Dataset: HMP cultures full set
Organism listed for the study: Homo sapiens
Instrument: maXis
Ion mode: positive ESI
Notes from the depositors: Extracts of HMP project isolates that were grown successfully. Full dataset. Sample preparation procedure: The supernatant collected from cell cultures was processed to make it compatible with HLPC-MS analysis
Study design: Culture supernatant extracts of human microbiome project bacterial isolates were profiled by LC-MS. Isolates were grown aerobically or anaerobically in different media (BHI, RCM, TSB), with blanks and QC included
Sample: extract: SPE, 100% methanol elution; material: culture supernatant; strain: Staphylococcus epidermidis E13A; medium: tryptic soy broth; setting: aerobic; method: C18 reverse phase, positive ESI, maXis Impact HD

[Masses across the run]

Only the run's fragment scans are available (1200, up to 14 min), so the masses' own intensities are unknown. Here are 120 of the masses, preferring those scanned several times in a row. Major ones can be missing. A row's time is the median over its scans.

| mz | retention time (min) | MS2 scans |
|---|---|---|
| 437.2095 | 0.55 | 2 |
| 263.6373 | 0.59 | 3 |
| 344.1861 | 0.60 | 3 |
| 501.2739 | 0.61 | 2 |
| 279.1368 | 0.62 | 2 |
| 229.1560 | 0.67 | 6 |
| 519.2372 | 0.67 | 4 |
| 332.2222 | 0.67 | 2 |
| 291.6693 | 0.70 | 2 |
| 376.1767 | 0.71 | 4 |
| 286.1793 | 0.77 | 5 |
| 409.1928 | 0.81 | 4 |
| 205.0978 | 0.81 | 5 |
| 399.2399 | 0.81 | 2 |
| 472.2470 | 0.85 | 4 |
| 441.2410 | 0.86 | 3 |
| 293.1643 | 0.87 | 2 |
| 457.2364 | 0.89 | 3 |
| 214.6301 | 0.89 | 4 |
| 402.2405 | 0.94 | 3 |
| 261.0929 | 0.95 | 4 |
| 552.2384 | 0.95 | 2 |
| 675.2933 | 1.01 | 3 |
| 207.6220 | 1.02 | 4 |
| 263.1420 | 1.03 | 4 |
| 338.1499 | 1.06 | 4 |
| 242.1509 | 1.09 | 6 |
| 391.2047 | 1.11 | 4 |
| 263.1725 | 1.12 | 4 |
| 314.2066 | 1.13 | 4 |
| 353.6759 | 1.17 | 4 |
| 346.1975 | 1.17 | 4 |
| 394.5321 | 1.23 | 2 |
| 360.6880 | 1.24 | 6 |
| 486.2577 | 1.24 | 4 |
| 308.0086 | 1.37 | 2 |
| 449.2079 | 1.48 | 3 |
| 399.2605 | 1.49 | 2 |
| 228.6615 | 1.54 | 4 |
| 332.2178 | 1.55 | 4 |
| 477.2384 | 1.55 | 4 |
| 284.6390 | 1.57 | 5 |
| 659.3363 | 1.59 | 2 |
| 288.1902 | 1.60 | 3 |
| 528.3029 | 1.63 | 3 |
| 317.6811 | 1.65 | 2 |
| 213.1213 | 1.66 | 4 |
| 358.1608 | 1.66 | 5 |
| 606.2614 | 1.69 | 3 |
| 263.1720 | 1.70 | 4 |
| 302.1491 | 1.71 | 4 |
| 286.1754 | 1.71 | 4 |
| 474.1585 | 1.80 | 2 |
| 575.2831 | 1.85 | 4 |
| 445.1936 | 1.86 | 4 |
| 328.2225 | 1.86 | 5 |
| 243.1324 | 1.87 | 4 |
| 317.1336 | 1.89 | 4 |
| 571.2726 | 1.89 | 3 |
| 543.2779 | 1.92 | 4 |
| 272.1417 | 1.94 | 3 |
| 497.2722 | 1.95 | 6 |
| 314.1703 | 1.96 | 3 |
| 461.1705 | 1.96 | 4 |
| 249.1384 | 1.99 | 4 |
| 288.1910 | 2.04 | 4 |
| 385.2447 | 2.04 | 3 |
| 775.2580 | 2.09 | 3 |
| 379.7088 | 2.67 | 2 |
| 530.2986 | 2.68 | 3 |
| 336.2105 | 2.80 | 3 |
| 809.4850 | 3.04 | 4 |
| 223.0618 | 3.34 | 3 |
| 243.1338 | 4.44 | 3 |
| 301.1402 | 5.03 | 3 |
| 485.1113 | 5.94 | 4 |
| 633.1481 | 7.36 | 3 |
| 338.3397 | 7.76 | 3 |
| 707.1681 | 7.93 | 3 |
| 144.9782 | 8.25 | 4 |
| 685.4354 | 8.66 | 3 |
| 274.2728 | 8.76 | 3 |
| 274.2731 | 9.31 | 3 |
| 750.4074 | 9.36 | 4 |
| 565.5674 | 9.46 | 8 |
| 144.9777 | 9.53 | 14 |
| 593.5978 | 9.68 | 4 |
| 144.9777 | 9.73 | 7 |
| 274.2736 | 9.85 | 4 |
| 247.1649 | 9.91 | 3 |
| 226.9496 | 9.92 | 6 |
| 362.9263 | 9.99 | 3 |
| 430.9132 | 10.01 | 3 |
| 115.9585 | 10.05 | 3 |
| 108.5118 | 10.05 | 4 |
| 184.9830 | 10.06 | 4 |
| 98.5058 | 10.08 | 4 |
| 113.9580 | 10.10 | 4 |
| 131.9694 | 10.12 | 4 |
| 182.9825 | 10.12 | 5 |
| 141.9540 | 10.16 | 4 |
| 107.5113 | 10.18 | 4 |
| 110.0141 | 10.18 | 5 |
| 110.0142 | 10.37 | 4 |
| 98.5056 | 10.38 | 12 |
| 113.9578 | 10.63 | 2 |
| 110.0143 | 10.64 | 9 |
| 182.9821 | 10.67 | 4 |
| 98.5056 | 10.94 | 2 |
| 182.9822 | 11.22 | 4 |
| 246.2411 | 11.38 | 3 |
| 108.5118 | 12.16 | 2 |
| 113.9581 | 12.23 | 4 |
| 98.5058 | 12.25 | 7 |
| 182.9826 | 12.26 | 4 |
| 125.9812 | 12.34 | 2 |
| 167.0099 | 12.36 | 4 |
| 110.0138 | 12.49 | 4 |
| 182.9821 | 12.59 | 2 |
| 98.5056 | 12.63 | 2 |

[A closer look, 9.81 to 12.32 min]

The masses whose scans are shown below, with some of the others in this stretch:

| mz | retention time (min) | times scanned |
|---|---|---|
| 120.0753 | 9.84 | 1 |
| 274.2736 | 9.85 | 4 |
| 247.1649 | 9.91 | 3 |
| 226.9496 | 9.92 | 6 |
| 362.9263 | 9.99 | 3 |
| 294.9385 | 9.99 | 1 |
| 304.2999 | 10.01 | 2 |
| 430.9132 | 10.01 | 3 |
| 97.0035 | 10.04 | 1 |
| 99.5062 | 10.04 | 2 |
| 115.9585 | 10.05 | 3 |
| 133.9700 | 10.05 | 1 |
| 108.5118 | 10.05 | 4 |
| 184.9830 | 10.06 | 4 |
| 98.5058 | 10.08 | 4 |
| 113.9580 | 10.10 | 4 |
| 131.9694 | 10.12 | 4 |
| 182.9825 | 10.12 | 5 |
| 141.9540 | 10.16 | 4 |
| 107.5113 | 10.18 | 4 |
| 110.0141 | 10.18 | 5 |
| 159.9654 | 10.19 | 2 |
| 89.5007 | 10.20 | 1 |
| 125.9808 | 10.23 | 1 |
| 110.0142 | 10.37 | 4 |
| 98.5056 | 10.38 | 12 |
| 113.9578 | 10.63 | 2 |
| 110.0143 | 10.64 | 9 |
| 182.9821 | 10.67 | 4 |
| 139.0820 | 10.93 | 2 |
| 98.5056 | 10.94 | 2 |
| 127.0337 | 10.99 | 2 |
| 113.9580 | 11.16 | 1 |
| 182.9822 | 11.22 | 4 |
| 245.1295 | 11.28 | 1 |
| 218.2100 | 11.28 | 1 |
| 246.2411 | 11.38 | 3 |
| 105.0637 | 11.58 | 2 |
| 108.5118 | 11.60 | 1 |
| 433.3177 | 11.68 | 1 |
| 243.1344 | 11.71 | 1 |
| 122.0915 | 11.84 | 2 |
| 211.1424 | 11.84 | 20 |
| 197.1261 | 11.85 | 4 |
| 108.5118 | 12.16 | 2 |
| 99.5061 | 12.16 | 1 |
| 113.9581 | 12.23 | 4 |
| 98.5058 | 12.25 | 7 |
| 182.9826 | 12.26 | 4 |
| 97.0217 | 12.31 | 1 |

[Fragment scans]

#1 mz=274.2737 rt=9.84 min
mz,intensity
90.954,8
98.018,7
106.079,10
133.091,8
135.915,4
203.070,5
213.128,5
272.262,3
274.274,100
Tentative composition C16H36NO2+.

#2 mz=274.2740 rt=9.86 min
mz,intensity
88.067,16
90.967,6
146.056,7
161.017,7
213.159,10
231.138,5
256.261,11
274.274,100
Tentative composition C16H36NO2+.

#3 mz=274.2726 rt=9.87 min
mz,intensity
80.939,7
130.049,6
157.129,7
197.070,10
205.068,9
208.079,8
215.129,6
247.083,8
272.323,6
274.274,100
Tentative composition C16H36NO2+. A better scan would help confirm this.

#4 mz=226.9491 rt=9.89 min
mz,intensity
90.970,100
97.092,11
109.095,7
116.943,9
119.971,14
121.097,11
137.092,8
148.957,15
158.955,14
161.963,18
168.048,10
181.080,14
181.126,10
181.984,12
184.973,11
Tentative composition C5H7O4S3+. A better scan would help confirm this. Some main peaks are unassigned, so the spectrum may be mixed.

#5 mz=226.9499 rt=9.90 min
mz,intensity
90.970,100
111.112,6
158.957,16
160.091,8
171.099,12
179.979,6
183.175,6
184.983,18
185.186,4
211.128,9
Tentative composition C5H7O4S3+. A better scan would help confirm this. Some main peaks are unassigned, so the spectrum may be mixed.

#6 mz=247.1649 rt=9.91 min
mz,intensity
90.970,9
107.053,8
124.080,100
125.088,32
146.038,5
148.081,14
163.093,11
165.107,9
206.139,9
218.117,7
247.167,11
Tentative composition C12H19N6+. A better scan would help confirm this. Some main peaks are unassigned, so the spectrum may be mixed.

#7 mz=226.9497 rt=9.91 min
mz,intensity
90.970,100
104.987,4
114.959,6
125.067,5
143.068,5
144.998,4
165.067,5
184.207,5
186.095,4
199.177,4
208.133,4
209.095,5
Tentative composition C5H7O4S3+. A better scan would help confirm this. Some main peaks are unassigned, so the spectrum may be mixed.

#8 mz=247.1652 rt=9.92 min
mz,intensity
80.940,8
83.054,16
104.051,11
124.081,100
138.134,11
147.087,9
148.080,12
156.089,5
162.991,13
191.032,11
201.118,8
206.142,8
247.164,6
Tentative composition C12H19N6+. A better scan would help confirm this. Some main peaks are unassigned, so the spectrum may be mixed.

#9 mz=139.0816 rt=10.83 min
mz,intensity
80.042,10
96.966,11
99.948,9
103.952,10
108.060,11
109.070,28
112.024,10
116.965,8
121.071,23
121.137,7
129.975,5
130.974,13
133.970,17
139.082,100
Precursor loses H2O to 121.071, CH2O to 109.070.

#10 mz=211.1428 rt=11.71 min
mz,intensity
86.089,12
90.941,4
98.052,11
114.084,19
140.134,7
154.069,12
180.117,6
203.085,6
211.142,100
Composition C11H19N2O2+; not identified further. A better scan would help confirm this.

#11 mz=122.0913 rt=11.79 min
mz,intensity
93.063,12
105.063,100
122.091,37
Tentative composition C3H12N3O2+. A better scan would help confirm this.

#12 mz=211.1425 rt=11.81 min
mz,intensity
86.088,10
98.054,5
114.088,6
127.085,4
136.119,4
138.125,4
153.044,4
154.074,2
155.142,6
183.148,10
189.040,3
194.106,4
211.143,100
Tentative composition C11H19N2O2+. A better scan would help confirm this.

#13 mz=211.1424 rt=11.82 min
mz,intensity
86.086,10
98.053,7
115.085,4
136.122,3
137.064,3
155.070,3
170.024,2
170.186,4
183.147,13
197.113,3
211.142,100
Tentative composition C11H19N2O2+. A better scan would help confirm this.

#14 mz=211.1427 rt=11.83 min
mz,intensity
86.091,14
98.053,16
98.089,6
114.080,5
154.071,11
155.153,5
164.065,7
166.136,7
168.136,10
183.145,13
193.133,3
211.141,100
Precursor loses HNCO to 168.136. Low-mass fragments fit 155.153 C9H19N2+.

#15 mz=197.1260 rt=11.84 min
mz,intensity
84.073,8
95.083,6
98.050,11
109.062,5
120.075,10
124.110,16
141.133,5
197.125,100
Tentative composition C8H18N2NaO2+. A better scan would help confirm this.

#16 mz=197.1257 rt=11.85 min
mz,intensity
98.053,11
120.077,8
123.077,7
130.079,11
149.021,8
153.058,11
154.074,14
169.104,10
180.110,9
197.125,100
Tentative composition C8H18N2NaO2+. A better scan would help confirm this.

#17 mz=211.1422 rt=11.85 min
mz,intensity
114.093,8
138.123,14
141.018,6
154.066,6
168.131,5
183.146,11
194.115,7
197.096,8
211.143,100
Composition C11H19N2O2+; not identified further. A better scan would help confirm this.

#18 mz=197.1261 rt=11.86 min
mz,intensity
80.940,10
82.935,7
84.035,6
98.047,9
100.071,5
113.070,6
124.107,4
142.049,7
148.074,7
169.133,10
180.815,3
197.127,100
Tentative composition C8H18N2NaO2+. A better scan would help confirm this.

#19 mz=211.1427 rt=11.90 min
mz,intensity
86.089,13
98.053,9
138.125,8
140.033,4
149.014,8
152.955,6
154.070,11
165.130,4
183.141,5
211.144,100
Composition C11H19N2O2+; not identified further. A better scan would help confirm this.

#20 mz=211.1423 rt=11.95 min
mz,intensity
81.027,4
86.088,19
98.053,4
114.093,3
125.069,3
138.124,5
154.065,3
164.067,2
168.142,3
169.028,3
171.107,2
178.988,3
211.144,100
Tentative composition C11H19N2O2+. A better scan would help confirm this.

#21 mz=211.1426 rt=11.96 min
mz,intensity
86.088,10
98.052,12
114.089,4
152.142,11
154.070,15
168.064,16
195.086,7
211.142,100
Composition C11H19N2O2+; not identified further. A better scan would help confirm this.

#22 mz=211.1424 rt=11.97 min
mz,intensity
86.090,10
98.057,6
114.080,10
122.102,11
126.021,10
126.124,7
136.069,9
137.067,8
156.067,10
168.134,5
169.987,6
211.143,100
Tentative composition C11H19N2O2+. A better scan would help confirm this.

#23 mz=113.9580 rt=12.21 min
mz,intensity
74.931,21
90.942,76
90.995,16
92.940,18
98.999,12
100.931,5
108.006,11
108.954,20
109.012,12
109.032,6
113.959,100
Likely inorganic or metal-containing ion. A better scan would help confirm this. (p = 0.63)

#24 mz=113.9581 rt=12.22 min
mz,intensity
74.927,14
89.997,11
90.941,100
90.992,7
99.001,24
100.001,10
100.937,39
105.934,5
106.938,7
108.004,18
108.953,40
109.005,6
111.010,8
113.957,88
Likely inorganic or metal-containing ion. A better scan would help confirm this. (p = 0.67)

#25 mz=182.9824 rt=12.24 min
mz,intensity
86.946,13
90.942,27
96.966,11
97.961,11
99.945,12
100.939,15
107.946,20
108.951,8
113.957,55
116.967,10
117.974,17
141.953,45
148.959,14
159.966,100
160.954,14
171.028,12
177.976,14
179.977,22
Likely inorganic or metal-containing ion. A better scan would help confirm this. (p = 0.67)

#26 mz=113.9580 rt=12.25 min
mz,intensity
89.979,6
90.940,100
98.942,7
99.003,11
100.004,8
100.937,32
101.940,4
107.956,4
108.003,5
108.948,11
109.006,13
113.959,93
Likely inorganic or metal-containing ion. A better scan would help confirm this. (p = 0.64)

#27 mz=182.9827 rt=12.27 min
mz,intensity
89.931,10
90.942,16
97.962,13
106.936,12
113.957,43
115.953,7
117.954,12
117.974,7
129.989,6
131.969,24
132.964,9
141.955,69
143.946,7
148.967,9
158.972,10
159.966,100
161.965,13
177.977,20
Likely inorganic or metal-containing ion. (p = 0.80)

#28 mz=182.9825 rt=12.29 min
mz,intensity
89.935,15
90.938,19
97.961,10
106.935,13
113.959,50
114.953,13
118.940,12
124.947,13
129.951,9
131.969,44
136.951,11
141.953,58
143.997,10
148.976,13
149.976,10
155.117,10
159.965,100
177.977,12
Likely inorganic or metal-containing ion. (p = 0.80)

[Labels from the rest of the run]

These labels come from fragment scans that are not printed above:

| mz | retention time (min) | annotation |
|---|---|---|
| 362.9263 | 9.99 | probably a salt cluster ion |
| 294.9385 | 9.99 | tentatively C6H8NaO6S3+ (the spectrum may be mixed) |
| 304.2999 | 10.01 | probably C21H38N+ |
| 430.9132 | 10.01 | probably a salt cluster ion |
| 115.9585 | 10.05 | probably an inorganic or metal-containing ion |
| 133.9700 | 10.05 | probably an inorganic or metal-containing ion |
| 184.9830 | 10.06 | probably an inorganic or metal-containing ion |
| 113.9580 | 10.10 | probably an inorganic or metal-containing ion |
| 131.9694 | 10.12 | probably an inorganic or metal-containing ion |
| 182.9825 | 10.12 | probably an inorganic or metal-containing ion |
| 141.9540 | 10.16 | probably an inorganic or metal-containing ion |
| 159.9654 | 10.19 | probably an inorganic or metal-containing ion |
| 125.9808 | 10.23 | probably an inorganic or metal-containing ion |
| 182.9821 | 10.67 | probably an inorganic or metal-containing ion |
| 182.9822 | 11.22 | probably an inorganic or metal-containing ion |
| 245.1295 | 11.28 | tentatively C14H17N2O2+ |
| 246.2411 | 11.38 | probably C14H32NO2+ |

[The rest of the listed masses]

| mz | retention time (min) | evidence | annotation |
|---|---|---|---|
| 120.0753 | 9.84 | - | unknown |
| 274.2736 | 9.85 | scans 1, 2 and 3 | tentatively C16H36NO2+ |
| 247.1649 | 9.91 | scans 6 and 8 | tentatively C12H19N6+ (the spectrum may be mixed) |
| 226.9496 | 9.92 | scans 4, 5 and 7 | tentatively C5H7O4S3+ (the spectrum may be mixed) |
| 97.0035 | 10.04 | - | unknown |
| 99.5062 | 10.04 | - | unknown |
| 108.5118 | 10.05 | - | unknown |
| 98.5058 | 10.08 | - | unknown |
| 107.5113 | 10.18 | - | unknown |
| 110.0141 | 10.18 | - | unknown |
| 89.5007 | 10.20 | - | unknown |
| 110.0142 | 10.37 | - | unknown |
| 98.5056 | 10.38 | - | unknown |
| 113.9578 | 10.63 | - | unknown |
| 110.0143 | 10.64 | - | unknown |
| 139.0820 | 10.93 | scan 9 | unknown |
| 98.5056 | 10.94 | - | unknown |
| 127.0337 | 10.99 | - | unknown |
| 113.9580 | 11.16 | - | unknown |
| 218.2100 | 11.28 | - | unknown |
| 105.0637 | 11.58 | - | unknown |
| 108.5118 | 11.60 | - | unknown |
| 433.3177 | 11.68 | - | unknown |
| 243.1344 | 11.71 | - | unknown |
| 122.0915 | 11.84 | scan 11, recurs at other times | tentatively C3H12N3O2+ (perhaps background, or a peak's tail) |
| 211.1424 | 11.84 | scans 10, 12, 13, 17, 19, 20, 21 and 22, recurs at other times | probably C11H19N2O2+ (perhaps background, or a peak's tail) |
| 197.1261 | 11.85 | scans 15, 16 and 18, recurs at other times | tentatively C8H18N2NaO2+ (perhaps background, or a peak's tail) |
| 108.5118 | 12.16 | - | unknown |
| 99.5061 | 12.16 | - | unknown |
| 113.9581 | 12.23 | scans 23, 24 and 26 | probably an inorganic or metal-containing ion |
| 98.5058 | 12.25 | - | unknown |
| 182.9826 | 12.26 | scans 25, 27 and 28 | probably an inorganic or metal-containing ion |
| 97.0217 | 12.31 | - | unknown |